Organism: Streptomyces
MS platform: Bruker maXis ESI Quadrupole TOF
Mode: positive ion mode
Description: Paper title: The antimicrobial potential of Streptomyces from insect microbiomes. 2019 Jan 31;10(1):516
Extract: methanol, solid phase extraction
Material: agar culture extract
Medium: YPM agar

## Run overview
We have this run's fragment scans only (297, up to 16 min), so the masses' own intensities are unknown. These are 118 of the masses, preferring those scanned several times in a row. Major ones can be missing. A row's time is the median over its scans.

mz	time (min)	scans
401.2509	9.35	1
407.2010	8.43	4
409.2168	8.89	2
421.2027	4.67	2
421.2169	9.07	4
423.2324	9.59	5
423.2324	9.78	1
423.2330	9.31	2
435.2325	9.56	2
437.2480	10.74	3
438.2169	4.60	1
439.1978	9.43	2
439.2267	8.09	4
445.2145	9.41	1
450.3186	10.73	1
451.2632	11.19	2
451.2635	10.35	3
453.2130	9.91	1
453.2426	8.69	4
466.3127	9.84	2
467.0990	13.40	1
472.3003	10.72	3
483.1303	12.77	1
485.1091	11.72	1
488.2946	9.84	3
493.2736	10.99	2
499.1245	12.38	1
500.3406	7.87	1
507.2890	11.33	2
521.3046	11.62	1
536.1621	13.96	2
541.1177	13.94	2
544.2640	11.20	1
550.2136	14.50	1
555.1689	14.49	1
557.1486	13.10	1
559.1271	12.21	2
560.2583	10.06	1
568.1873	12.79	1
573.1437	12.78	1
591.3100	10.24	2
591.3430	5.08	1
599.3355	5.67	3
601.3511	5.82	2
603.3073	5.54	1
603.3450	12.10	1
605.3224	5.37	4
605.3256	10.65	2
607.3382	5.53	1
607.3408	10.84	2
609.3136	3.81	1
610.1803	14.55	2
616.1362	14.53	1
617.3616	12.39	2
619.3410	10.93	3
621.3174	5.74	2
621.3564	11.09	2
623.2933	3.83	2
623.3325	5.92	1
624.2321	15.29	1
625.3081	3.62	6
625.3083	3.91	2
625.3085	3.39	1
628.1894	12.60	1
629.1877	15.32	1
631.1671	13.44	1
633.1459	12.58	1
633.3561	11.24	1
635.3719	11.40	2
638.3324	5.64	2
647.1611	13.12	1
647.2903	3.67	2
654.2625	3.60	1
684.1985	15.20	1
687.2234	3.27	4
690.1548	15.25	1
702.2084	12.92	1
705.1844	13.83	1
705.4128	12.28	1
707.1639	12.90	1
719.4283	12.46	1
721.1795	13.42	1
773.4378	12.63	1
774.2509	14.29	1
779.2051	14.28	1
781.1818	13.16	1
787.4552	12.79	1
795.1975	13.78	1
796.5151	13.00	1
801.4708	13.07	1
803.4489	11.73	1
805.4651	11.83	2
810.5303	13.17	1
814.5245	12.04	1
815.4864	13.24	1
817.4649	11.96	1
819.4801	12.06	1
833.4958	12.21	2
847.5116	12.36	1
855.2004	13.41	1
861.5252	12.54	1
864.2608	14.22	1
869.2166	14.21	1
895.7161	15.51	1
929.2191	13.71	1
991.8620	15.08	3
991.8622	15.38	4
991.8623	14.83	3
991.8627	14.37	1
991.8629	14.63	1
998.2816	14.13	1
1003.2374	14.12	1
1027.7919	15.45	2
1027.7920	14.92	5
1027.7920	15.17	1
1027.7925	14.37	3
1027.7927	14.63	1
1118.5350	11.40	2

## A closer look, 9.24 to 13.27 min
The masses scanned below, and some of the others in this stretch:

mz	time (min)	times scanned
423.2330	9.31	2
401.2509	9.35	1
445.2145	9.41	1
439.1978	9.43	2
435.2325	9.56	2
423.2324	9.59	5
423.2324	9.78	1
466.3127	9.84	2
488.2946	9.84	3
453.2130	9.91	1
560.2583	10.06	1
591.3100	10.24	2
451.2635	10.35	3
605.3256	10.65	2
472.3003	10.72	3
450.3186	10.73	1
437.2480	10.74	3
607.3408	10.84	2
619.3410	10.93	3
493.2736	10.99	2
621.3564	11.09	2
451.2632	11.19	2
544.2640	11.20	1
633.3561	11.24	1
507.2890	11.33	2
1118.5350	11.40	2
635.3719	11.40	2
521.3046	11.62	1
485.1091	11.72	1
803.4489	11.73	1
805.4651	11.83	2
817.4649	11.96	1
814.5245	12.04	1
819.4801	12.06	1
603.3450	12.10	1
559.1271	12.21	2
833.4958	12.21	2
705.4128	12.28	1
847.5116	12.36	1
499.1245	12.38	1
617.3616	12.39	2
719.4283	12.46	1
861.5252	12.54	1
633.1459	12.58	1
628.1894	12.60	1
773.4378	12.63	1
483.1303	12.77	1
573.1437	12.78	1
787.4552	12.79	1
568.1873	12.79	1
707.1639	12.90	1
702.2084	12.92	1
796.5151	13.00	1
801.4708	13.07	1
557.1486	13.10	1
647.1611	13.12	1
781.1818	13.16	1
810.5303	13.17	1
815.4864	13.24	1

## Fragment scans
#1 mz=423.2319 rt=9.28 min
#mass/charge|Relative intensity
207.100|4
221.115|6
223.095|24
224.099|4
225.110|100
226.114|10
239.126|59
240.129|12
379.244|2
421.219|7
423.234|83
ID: C21H36O7, [M+Na]+: Bonactin or an isomer (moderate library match). O(C(=O)C(C)C1CCC(CC(O)CC)O1)C(C)CC1CCC(C(C)C(=O)O)O1.
Peaks: 423.234: C21H36NaO7+ (precursor); 221.115: C11H18NaO3+

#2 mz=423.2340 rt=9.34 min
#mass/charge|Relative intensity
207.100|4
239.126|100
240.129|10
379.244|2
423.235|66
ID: Tentatively Bonactin, CCC(O)CC1CCC(C(C)C(=O)OC(C)CC2CCC(C(C)C(=O)O)O2)O1 (C21H36O7, [M+Na]+).
Ranked candidates for C21H36O7 [M+Na]+: Bonactin, CCC(O)CC1CCC(C(C)C(=O)OC(C)CC2CCC(C(C)C(=O)O)O2)O1: 60%; homononactyl nonactate, CCC(CC1CCC(C(C)C(=O)O)O1)OC(=O)C(C)C1CCC(CC(C)O)O1: 12%; Feigrisolide C, CCC(O)CC1CCC(O)C(C)C(=O)OC(C)CC2CCC(O2)C(C)C(=O)O1: 5%; COC(=O)C(C)C1CCC(CC(C)OC(=O)C(C)C2CCC(CC(C)O)O2)O1 (in silico): 3%; other: 20%

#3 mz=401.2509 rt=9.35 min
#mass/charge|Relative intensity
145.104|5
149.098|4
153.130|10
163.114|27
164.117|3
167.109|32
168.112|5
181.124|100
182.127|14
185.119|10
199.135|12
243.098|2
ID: Appears at about the same time as scan 1, and together they fit one molecule, C21H36O7, as [M+Na]+ there and [M+H]+ here. Tentatively Bonactin, CCC(O)CC1CCC(C(C)C(=O)OC(C)CC2CCC(C(C)C(=O)O)O2)O1 (C21H36O7, [M+H]+).
Ranked candidates for C21H36O7 [M+H]+: Bonactin, CCC(O)CC1CCC(C(C)C(=O)OC(C)CC2CCC(C(C)C(=O)O)O2)O1: 60%; homononactyl nonactate, CCC(CC1CCC(C(C)C(=O)O)O1)OC(=O)C(C)C1CCC(CC(C)O)O1: 11%; Feigrisolide C, CCC(O)CC1CCC(O)C(C)C(=O)OC(C)CC2CCC(O2)C(C)C(=O)O1: 5%; other: 24%
Peaks: 199.135: C11H19O3+; 185.119: C10H17O3+; 181.124: C11H17O2+; 167.109: C10H15O2+; 163.114: C11H15O+; 153.130: C10H17O+; 149.098: C10H13O+

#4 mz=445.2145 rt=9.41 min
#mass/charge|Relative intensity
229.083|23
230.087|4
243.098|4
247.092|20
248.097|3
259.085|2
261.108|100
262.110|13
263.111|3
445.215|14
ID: Tentative formulas, best first: C24H33N2O4S+ 0.15.

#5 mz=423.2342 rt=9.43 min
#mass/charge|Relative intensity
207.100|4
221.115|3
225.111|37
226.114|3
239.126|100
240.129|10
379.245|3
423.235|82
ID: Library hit: Bonactin; C21H36O7; [M+Na]+; C(=O)(O)C(C)C1CCC(CC(C)OC(=O)C(C)C2CCC(CC(O)CC)O2)O1. Regioisomers cannot be ruled out by MS2.
Peaks: 423.235: C21H36NaO7+ (precursor); 379.245: C20H36NaO5+ (loss of CO2)

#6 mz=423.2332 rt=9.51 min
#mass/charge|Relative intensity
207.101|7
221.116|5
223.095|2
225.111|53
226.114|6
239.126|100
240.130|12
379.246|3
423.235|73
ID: Level 2: Bonactin | C21H36O7 | [M+Na]+ | CCC(O)CC1CCC(C(C)C(=O)OC(C)CC2CCC(C(C)C(=O)O)O2)O1.
Peaks: 423.235: C21H36NaO7+ (precursor); 379.246: C20H36NaO5+ (loss of CO2)

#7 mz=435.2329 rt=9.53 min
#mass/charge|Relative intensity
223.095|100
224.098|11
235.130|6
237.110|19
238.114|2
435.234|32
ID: C22H36NaO7+; most likely C22H36O7 as [M+Na]+. No structure assigned. Likely class: Carboxylic acids and derivatives.
Ranked candidates for C22H36O7 [M+Na]+: CCC(CC1CCC(C(C)C(=O)OC)O1)OC(=O)C(C)C1CCC(CC(C)=O)O1 (in silico): 17%; other: 83%
Peaks: 435.234: C22H36NaO7+ (precursor); 235.130: C12H20NaO3+

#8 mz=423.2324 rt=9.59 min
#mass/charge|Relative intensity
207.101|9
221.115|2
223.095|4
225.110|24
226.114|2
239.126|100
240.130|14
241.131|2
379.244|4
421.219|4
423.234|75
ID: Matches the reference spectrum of Bonactin. Formula C21H36O7, ion [M+Na]+, structure CCC(O)CC1CCC(C(C)C(=O)OC(C)CC2CCC(C(C)C(=O)O)O2)O1.
Peaks: 423.234: C21H36NaO7+ (precursor); 379.244: C20H36NaO5+ (loss of CO2); 225.110: C10H18NaO4+

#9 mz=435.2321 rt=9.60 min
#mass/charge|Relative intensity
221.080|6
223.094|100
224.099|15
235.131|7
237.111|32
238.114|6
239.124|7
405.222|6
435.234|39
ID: C22H36NaO7+; most likely C22H36O7 as [M+Na]+. No structure assigned.
Ranked candidates for C22H36O7 [M+Na]+: CCC(CC1CCC(C(C)C(=O)OC)O1)OC(=O)C(C)C1CCC(CC(C)=O)O1 (in silico): 17%; other: 83%
Peaks: 435.234: C22H36NaO7+ (precursor); 405.222: C21H34NaO6+ (loss of CH2O); 239.124: C11H20NaO4+; 235.131: C12H20NaO3+; 223.094: C10H16NaO4+

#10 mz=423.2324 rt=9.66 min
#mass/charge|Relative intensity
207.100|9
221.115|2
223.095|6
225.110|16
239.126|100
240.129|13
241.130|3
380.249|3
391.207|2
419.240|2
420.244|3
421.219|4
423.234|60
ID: Tentatively Bonactin, CCC(O)CC1CCC(C(C)C(=O)OC(C)CC2CCC(C(C)C(=O)O)O2)O1 (C21H36O7, [M+Na]+). This scan alone may not settle the call.
Ranked candidates for C21H36O7 [M+Na]+: Bonactin, CCC(O)CC1CCC(C(C)C(=O)OC(C)CC2CCC(C(C)C(=O)O)O2)O1: 56%; homononactyl nonactate, CCC(CC1CCC(C(C)C(=O)O)O1)OC(=O)C(C)C1CCC(CC(C)O)O1: 10%; Feigrisolide C, CCC(O)CC1CCC(O)C(C)C(=O)OC(C)CC2CCC(O2)C(C)C(=O)O1: 4%; other: 30%

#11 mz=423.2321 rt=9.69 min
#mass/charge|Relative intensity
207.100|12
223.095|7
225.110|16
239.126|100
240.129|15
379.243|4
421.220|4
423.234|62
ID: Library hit: Bonactin; C21H36O7; [M+Na]+; CCC(O)CC1CCC(C(C)C(=O)OC(C)CC2CCC(C(C)C(=O)O)O2)O1. No standard was run, so an isomer is possible.
Peaks: 423.234: C21H36NaO7+ (precursor); 379.243: C20H36NaO5+ (loss of CO2); 239.126: C11H20NaO4+; 225.110: C10H18NaO4+

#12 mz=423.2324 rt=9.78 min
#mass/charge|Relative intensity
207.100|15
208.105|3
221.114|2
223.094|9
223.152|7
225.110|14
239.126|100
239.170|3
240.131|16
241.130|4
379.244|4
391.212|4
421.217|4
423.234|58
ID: [M+Na]+, C21H36O7, CCC(O)CC1CCC(C(C)C(=O)OC(C)CC2CCC(C(C)C(=O)O)O2)O1, Bonactin [level 2].
Peaks: 423.234: C21H36NaO7+ (precursor); 379.244: C20H36NaO5+ (loss of CO2); 221.114: C11H18NaO3+

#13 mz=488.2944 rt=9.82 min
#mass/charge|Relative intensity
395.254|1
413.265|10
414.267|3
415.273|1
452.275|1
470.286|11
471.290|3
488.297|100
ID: Likely glycocholic acid, CC(CCC(=O)NCC(=O)O)C1CCC2C3C(O)CC4CC(O)CCC4(C)C3CC(O)C12C or a close isomer (C26H43NO6, [M+Na]+).
Ranked candidates for C26H43NO6 [M+Na]+: glycocholic acid, CC(CCC(=O)NCC(=O)O)C1CCC2C3C(O)CC4CC(O)CCC4(C)C3CC(O)C12C: 39%; CC(CCC(=O)NCC(=O)O)C1CCC2C3CC(O)C4CC(O)CCC4(C)C3CC(O)C12C: 11%; CC(CCC(=O)NCC(=O)O)C1CCC2C3(O)CCC4CC(O)CCC4(C)C3CC(O)C12C: 5%; other: 45%
Peaks: 488.297: C26H43NNaO6+ (precursor); 470.286: C26H41NNaO5+ (loss of H2O); 413.265: C24H38NaO4+ (loss of C2H5NO2); 395.254: C24H36NaO3+ (loss of C2H7NO3)

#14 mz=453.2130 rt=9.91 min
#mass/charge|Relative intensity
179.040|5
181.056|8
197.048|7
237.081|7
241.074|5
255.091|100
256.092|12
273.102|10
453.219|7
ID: Tentative formulas, best first: C20H39O7P2+ 0.16; C24H29N4O5+ 0.08.

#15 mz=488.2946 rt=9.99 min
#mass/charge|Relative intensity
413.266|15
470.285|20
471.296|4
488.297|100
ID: Likely glycocholic acid, CC(CCC(=O)NCC(=O)O)C1CCC2C3C(O)CC4CC(O)CCC4(C)C3CC(O)C12C or a close isomer (C26H43NO6, [M+Na]+).
Ranked candidates for C26H43NO6 [M+Na]+: glycocholic acid, CC(CCC(=O)NCC(=O)O)C1CCC2C3C(O)CC4CC(O)CCC4(C)C3CC(O)C12C: 38%; CC(CCC(=O)NCC(=O)O)C1CCC2C3CC(O)C4CC(O)CCC4(C)C3CC(O)C12C: 11%; CC(CCC(=O)NCC(=O)O)C1CCC2C3(O)CCC4CC(O)CCC4(C)C3CC(O)C12C: 5%; other: 46%
Peaks: 488.297: C26H43NNaO6+ (precursor); 470.285: C26H41NNaO5+ (loss of H2O); 413.266: C24H38NaO4+ (loss of C2H5NO2)

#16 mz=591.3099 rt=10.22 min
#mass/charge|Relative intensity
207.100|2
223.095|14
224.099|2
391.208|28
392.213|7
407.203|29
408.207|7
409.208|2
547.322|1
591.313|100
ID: C30H48NaO10+; most likely C30H48O10 as [M+Na]+. No structure assigned.
Ranked candidates for C30H48O10 [M+Na]+: CC1CC2CC(O)C(O2)C(C)C(=O)OC(C)CC2CCC(O2)C(C)C(=O)OC(C)CC2CCC(O2)C(C)C(=O)O1 (in silico): 5%; CC1CC2OC(CC2O)C(C)C(=O)OC(C)CC2CCC(O2)C(C)C(=O)OC(C)CC2CCC(O2)C(C)C(=O)O1 (in silico): 5%; CC1CC2CCC(O2)C(CO)C(=O)OC(C)CC2CCC(O2)C(C)C(=O)OC(C)CC2CCC(O2)C(C)C(=O)O1 (in silico): 3%; other: 87%
Peaks: 591.313: C30H48NaO10+ (precursor); 547.322: C29H48NaO8+ (loss of CO2)

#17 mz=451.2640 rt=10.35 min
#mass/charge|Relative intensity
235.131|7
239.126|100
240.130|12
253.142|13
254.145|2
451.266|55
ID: C23H40NaO7+; most likely C23H40O7 as [M+Na]+. No structure assigned.
Ranked candidates for C23H40O7 [M+Na]+: CCOC(=O)C(C)C1CCC(CC(C)OC(=O)C(C)C2CCC(CC(O)CC)O2)O1 (in silico): 7%; CCC(O)CC1CCC(C(C)C(=O)OC(CC)CC2CCC(C(C)C(=O)OC)O2)O1 (in silico): 3%; CCC(CC1CCC(C(C)C(=O)O)O1)OC(=O)C(C)C1CCC(CC(O)C(C)C)O1 (in silico): 3%; other: 87%

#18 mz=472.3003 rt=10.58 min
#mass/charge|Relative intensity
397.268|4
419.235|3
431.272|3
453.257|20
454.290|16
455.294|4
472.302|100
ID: The ion is C26H43NNaO5+.

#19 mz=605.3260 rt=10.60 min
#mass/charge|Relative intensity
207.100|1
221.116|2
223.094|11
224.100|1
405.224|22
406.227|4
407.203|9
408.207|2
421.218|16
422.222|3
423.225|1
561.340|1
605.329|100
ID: C31H50NaO10+; most likely C31H50O10 as [M+Na]+. No structure assigned.
Peaks: 605.329: C31H50NaO10+ (precursor); 407.203: C20H32NaO7+; 223.094: C10H16NaO4+

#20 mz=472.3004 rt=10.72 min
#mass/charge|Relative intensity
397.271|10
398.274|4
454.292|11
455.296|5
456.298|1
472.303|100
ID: Tentatively glycodeoxycholic acid, CC(CCC(=O)NCC(=O)O)C1CCC2C3CCC4CC(O)CCC4(C)C3CC(O)C12C (C26H43NO5, [M+Na]+).
Ranked candidates for C26H43NO5 [M+Na]+: glycodeoxycholic acid, CC(CCC(=O)NCC(=O)O)C1CCC2C3CCC4CC(O)CCC4(C)C3CC(O)C12C: 68%; Glycoursodeoxycholic acid, CC(CCC(=O)NCC(=O)O)C1CCC2C3C(O)CC4CC(O)CCC4(C)C3CCC12C: 4%; Glycohyodeoxycholic acid, CC(CCC(=O)NCC(=O)O)C1CCC2C3CC(O)C4CC(O)CCC4(C)C3CCC12C: 4%; other: 24%
Peaks: 472.303: C26H43NNaO5+ (precursor); 454.292: C26H41NNaO4+ (loss of H2O); 397.271: C24H38NaO3+ (loss of C2H5NO2)

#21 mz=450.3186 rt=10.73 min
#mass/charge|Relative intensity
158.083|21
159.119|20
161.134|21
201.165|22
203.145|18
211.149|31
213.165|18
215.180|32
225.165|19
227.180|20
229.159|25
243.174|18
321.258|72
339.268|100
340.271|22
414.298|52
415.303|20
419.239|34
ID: Elutes with scan 20, and the two masses fit one molecule, C26H43NO5, as [M+Na]+ there and [M+H]+ here. Without that clue: [M+H]+ of C26H43NO5, probably Glycoursodeoxycholic acid, CC(CCC(=O)NCC(=O)O)C1CCC2C3C(O)CC4CC(O)CCC4(C)C3CCC12C. This scan alone may not settle the call.
Ranked candidates for C26H43NO5 [M+H]+: Glycoursodeoxycholic acid, CC(CCC(=O)NCC(=O)O)C1CCC2C3C(O)CC4CC(O)CCC4(C)C3CCC12C: 78%; glycodeoxycholic acid, CC(CCC(=O)NCC(=O)O)C1CCC2C3CCC4CC(O)CCC4(C)C3CC(O)C12C: 3%; other: 19%
Peaks: 414.298: C26H40NO3+ (loss of 2 H2O); 339.268: C24H35O+; 321.258: C24H33+; 243.174: C17H23O+; 229.159: C16H21O+; 227.180: C17H23+; 225.165: C17H21+; 215.180: C16H23+; 213.165: C16H21+; 211.149: C16H19+; 203.145: C14H19O+; 201.165: C15H21+; 161.134: C12H17+; 159.119: C12H15+; 158.083: C7H12NO3+ (piece *C(C)CCC(=O)NCC(=O)O)

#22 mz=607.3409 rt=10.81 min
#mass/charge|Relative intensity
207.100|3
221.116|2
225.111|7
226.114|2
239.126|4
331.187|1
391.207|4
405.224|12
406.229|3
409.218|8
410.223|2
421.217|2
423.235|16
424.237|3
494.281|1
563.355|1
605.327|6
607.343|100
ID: C31H52NaO10+; most likely C31H52O10 as [M+Na]+. No structure assigned.
Ranked candidates for C31H52O10 [M+Na]+: CCC(O)CC1CCC(C(C)C(=O)OC(C)CC2CCC(C(C)C(=O)OC(C)CC3CCC(C(C)C(=O)O)O3)O2)O1: 22%; CCC(CC1CCC(C(C)C(=O)O)O1)OC(=O)C(C)C1CCC(CC(C)OC(=O)C(C)C2CCC(CC(C)O)O2)O1 (in silico): 7%; other: 71%
Peaks: 607.343: C31H52NaO10+ (precursor); 563.355: C30H52NaO8+ (loss of CO2); 421.217: C21H34NaO7+; 409.218: C20H34NaO7+; 391.207: C20H32NaO6+; 331.187: C18H28NaO4+

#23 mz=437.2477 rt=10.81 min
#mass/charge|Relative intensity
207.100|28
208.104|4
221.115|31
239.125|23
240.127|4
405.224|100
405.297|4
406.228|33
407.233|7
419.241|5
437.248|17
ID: Precursor loses CH4O to 405.224. Tentative formulas, best first: C19H37N2O9+ 0.24.

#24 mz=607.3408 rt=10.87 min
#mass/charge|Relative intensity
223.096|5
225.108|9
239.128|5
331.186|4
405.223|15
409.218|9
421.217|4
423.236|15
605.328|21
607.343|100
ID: Best ion formula, uncertain: C31H52NaO10+.
Ranked candidates for C31H52O10 [M+Na]+: CCC(O)CC1CCC(C(C)C(=O)OC(C)CC2CCC(C(C)C(=O)OC(C)CC3CCC(C(C)C(=O)O)O3)O2)O1: 42%; other: 58%
Peaks: 607.343: C31H52NaO10+ (precursor); 421.217: C21H34NaO7+; 409.218: C20H34NaO7+; 405.223: C21H34NaO6+; 331.186: C18H28NaO4+; 225.108: C10H18NaO4+

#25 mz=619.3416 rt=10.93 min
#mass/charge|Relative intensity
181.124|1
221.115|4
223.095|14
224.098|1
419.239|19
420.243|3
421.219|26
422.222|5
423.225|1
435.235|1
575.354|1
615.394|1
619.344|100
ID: Level 3: related to the [M+Na]+ ion of ADC toxin 1, CCC1CC2CCC(O2)C(C)C(=O)OC(CC)CC2CCC(O2)C(C)C(=O)OC(C)CC2CCC(O2)C(C)C(=O)O1, with +O (+15.9949 Da). Ion C32H52NaO10+, neutral C32H52O10. The link is tentative.
Peaks: 619.344: C32H52NaO10+ (precursor); 575.354: C31H52NaO8+ (loss of CO2); 221.115: C11H18NaO3+; 181.124: C11H17O2+

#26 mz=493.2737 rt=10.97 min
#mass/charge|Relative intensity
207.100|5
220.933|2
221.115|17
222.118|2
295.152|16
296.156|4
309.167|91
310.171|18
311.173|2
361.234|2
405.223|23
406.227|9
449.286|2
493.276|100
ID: C25H42NaO8+; most likely C25H42O8 as [M+Na]+. No structure assigned.
Peaks: 493.276: C25H42NaO8+ (precursor); 405.223: C21H34NaO6+ (loss of C4H8O2); 309.167: C15H26NaO5+

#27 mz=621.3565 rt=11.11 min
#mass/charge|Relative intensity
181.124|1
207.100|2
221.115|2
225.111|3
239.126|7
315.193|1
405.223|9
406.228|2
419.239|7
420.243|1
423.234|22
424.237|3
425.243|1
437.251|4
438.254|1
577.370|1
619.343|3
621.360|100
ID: C32H54NaO10+; most likely C32H54O10 as [M+Na]+. No structure assigned.
Peaks: 621.360: C32H54NaO10+ (precursor); 577.370: C31H54NaO8+ (loss of CO2); 419.239: C22H36NaO6+; 405.223: C21H34NaO6+; 181.124: C11H17O2+

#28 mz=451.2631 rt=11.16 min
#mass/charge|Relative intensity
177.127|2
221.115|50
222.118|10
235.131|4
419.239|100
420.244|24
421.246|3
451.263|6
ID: Precursor loses CH4O to 419.239. Tentative formulas, best first: C20H39N2O9+ 0.09.

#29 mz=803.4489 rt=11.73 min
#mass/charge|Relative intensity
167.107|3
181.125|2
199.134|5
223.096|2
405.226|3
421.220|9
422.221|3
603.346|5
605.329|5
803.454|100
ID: C42H68NaO13+; most likely C42H68O13 as [M+Na]+. No structure assigned.
Ranked candidates for C42H68O13 [M+Na]+: CCC1CC2CCC(O2)C(C)C(=O)OC(C)CC2CCC(O2)C(CO)C(=O)OC(CC)CC2CCC(O2)C(C)C(=O)OC(C)CC2CCC(O2)C(C)C(=O)O1 (in silico): 4%; CCC1CC2CCC(O2)C(C)C(=O)OC(C)CC2CC(O)C(O2)C(C)C(=O)OC(CC)CC2CCC(O2)C(C)C(=O)OC(C)CC2CCC(O2)C(C)C(=O)O1 (in silico): 3%; CCC1CC2CCC(O2)C(C)C(=O)OC(C)CC2CCC(O2)C(C)C(=O)OC(C(C)O)CC2CCC(O2)C(C)C(=O)OC(C)CC2CCC(O2)C(C)C(=O)O1 (in silico): 3%; CCC1CC2CCC(O2)C(C)C(=O)OC(CC)CC2CCC(O2)C(C)C(=O)OC(CO)CC2CCC(O2)C(C)C(=O)OC(C)CC2CCC(O2)C(C)C(=O)O1 (in silico): 3%; CCC1CC2CCC(O2)C(C)C(=O)OC(CC)CC2CCC(O2)C(C)C(=O)OC(C)CC2OC(CC2O)C(C)C(=O)OC(C)CC2CCC(O2)C(C)C(=O)O1 (in silico): 3%; other: 84%
Peaks: 803.454: C42H68NaO13+ (precursor); 199.134: C11H19O3+; 167.107: C10H15O2+

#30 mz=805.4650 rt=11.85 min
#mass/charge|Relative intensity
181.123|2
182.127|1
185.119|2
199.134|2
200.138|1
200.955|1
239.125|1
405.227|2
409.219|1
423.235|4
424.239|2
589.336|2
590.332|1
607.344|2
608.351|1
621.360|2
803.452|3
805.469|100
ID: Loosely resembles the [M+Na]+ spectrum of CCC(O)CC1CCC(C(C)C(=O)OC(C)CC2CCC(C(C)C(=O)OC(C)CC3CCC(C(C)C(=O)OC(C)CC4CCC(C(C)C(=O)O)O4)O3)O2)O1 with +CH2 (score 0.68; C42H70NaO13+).

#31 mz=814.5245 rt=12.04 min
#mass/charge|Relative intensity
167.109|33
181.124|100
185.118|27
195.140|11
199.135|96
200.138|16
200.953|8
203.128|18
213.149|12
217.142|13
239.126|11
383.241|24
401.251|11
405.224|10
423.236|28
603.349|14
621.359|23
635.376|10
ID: Best ion formula, uncertain: C43H76NO13+.
Peaks: 239.126: C13H19O4+; 217.142: C11H21O4+; 213.149: C12H21O3+; 203.128: C10H19O4+; 199.135: C11H19O3+; 195.140: C12H19O2+; 185.118: C10H17O3+; 181.124: C11H17O2+; 167.109: C10H15O2+

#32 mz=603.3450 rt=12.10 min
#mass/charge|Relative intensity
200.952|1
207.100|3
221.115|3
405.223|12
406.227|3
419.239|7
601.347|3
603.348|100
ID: Tentatively ADC toxin 1, CCC1CC2CCC(O2)C(C)C(=O)OC(CC)CC2CCC(O2)C(C)C(=O)OC(C)CC2CCC(O2)C(C)C(=O)O1 (C32H52O9, [M+Na]+).
Ranked candidates for C32H52O9 [M+Na]+: ADC toxin 1, CCC1CC2CCC(O2)C(C)C(=O)OC(CC)CC2CCC(O2)C(C)C(=O)OC(C)CC2CCC(O2)C(C)C(=O)O1: 68%; other: 32%
Peaks: 603.348: C32H52NaO9+ (precursor); 419.239: C22H36NaO6+; 405.223: C21H34NaO6+

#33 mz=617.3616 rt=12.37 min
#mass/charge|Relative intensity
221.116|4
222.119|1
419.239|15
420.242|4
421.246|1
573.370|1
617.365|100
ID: C33H54NaO9+; most likely C33H54O9 as [M+Na]+. No structure assigned.
Ranked candidates for C33H54O9 [M+Na]+: CCC1CC2CCC(O2)C(C)C(=O)OC(CC)CC2CCC(O2)C(C)C(=O)OC(CC)CC2CCC(O2)C(C)C(=O)O1 (in silico): 13%; other: 87%

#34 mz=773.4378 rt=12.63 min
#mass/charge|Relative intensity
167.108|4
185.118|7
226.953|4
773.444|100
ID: [M+Na]+ of C41H66O12, probably Monactin, CCC1CC2CCC(O2)C(C)C(=O)OC(C)CC2CCC(O2)C(C)C(=O)OC(C)CC2CCC(O2)C(C)C(=O)OC(C)CC2CCC(O2)C(C)C(=O)O1. Likely class: Macrolides and analogues. This ion alone may not settle the call.
Peaks: 773.444: C41H66NaO12+ (precursor); 185.118: C10H17O3+; 167.108: C10H15O2+

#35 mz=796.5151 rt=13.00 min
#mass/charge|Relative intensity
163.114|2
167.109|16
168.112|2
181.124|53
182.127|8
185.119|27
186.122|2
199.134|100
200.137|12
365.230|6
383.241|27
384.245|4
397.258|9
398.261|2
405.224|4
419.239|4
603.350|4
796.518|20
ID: [M+NH4]+ of C43H70O12; a weak lead is CCC1CC2CCC(O2)C(C)C(=O)OC(C)CC2CCC(O2)C(C)C(=O)OC(C(C)C)CC2CCC(O2)C(C)C(=O)OC(C)CC2CCC(O2)C(C)C(=O)O1 or something close to it.
Peaks: 796.518: C43H74NO12+ (precursor); 199.134: C11H19O3+; 185.119: C10H17O3+; 181.124: C11H17O2+; 167.109: C10H15O2+

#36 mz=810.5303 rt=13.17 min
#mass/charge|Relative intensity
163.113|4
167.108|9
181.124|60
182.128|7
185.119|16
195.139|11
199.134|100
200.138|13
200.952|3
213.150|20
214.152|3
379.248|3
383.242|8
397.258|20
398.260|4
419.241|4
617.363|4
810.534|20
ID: [M+NH4]+ of C44H72O12; a weak lead is CCC1CC2CCC(O2)C(C)C(=O)OC(C)CC2CCC(O2)C(C)C(=O)OC(C(C)C)CC2CCC(O2)C(C)C(=O)OC(CC)CC2CCC(O2)C(C)C(=O)O1 or something close to it.
Ranked candidates for C44H72O12 [M+NH4]+: CCC1CC2CCC(O2)C(C)C(=O)OC(C)CC2CCC(O2)C(C)C(=O)OC(C(C)C)CC2CCC(O2)C(C)C(=O)OC(CC)CC2CCC(O2)C(C)C(=O)O1: 31%; Tetranactin, CCC1CC2CCC(O2)C(C)C(=O)OC(CC)CC2CCC(O2)C(C)C(=O)OC(CC)CC2CCC(O2)C(C)C(=O)OC(CC)CC2CCC(O2)C(C)C(=O)O1: 23%; CCC1CC2CCC(O2)C(C)C(=O)OC(C(C)C)CC2CCC(O2)C(C)C(=O)OC(CC)CC2CCC(O2)C(C)C(=O)OC(C)CC2CCC(O2)C(C)C(=O)O1: 11%; other: 35%
Peaks: 810.534: C44H76NO12+ (precursor); 213.150: C12H21O3+; 199.134: C11H19O3+; 195.139: C12H19O2+; 185.119: C10H17O3+; 181.124: C11H17O2+; 167.108: C10H15O2+; 163.113: C11H15O+

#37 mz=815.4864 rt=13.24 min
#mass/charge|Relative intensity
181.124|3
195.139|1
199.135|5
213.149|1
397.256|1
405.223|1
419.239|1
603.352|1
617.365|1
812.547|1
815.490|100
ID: Elutes with scan 36, and together they fit one molecule, C44H72O12, as [M+NH4]+ there and [M+Na]+ here. [M+Na]+ of C44H72O12; a weak lead is CCC1CC2CCC(O2)C(C)C(=O)OC(C)CC2CCC(O2)C(C)C(=O)OC(C(C)C)CC2CCC(O2)C(C)C(=O)OC(CC)CC2CCC(O2)C(C)C(=O)O1 or something close to it. This ion alone may not settle the call.
Peaks: 815.490: C44H72NaO12+ (precursor); 199.135: C11H19O3+; 195.139: C12H19O2+; 181.124: C11H17O2+

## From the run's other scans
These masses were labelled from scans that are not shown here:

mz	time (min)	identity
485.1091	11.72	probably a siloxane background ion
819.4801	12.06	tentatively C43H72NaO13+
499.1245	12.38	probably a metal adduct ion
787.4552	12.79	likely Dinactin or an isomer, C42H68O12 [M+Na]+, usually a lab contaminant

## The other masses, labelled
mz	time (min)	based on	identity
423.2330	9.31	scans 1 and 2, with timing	probably [M+Na]+ of the molecule that gives 401.2509 (tentatively Bonactin)
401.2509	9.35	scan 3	tentatively Bonactin, C21H36O7 [M+H]+
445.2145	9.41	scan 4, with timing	probably [M+2Na-H]+ of the molecule that gives 401.2509 (tentatively Bonactin)
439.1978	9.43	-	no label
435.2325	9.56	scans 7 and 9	probably C22H36O7 [M+Na]+
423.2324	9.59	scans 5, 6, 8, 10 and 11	putatively Bonactin, C21H36O7 [M+Na]+
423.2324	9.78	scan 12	putatively Bonactin, C21H36O7 [M+Na]+
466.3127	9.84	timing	probably [M+H]+ of the molecule that gives 488.2946 (likely glycocholic acid or an isomer)
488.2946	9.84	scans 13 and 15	likely glycocholic acid or an isomer, C26H43NO6 [M+Na]+
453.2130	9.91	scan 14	no label
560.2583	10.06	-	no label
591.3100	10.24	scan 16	probably C30H48O10 [M+Na]+
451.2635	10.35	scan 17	probably C23H40O7 [M+Na]+
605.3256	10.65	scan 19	probably C31H50O10 [M+Na]+
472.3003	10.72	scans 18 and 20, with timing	tentatively glycodeoxycholic acid, C26H43NO5 [M+Na]+, though it may just be [M+Na]+ of the molecule that gives 450.3186 (likely Glycoursodeoxycholic acid)
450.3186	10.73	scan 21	likely Glycoursodeoxycholic acid, C26H43NO5 [M+H]+
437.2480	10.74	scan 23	no label
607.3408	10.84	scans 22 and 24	probably C31H52O10 [M+Na]+
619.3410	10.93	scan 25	probably C32H52O10 [M+Na]+
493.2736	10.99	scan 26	probably C25H42O8 [M+Na]+
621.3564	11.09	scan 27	probably C32H54O10 [M+Na]+
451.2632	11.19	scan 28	no label
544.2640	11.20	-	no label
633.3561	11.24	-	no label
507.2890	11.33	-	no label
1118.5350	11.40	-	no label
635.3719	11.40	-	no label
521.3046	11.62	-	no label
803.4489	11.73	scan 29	probably C42H68O13 [M+Na]+
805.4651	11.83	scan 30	no label
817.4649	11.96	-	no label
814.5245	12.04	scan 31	tentatively C43H76NO13+
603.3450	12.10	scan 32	tentatively ADC toxin 1, C32H52O9 [M+Na]+
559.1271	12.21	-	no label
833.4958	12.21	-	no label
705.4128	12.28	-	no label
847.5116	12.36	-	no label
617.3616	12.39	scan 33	probably C33H54O9 [M+Na]+
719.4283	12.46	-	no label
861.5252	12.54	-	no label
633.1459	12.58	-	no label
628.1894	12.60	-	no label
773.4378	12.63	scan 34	likely Monactin, C41H66O12 [M+Na]+
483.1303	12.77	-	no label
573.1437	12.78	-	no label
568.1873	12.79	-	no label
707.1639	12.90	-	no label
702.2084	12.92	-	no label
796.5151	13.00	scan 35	tentatively CCC1CC2CCC(O2)C(C)C(=O)OC(C)CC2CCC(O2)C(C)C(=O)OC(C(C)C)CC2CCC(O2)C(C)C(=O)OC(C)CC2CCC(O2)C(C)C(=O)O1 or an isomer, C43H70O12 [M+NH4]+
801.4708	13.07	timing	probably [M+Na]+ of the molecule that gives 796.5151 (C43H70O12)
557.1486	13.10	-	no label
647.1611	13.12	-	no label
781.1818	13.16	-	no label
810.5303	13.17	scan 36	tentatively CCC1CC2CCC(O2)C(C)C(=O)OC(C)CC2CCC(O2)C(C)C(=O)OC(C(C)C)CC2CCC(O2)C(C)C(=O)OC(CC)CC2CCC(O2)C(C)C(=O)O1 or an isomer, C44H72O12 [M+NH4]+
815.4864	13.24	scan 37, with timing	probably [M+Na]+ of the molecule that gives 810.5303 (C44H72O12)

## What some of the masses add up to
- At 9.35 min, 3 masses probably come from one molecule, tentatively Bonactin (C21H36O7): 401.2509 [M+H]+, 423.2330 [M+Na]+ and 445.2145 [M+2Na-H]+.
- At 9.84 min, 2 masses probably come from one molecule, likely glycocholic acid or an isomer (C26H43NO6): 488.2946 [M+Na]+ and 466.3127 [M+H]+.
- At 13.00 min, 2 masses probably come from one molecule, tentatively CCC1CC2CCC(O2)C(C)C(=O)OC(C)CC2CCC(O2)C(C)C(=O)OC(C(C)C)CC2CCC(O2)C(C)C(=O)OC(C)CC2CCC(O2)C(C)C(=O)O1 or an isomer (C43H70O12): 796.5151 [M+NH4]+ and 801.4708 [M+Na]+.
- At 13.17 min, 2 masses probably come from one molecule, tentatively CCC1CC2CCC(O2)C(C)C(=O)OC(C)CC2CCC(O2)C(C)C(=O)OC(C(C)C)CC2CCC(O2)C(C)C(=O)OC(CC)CC2CCC(O2)C(C)C(=O)O1 or an isomer (C44H72O12): 810.5303 [M+NH4]+ and 815.4864 [M+Na]+.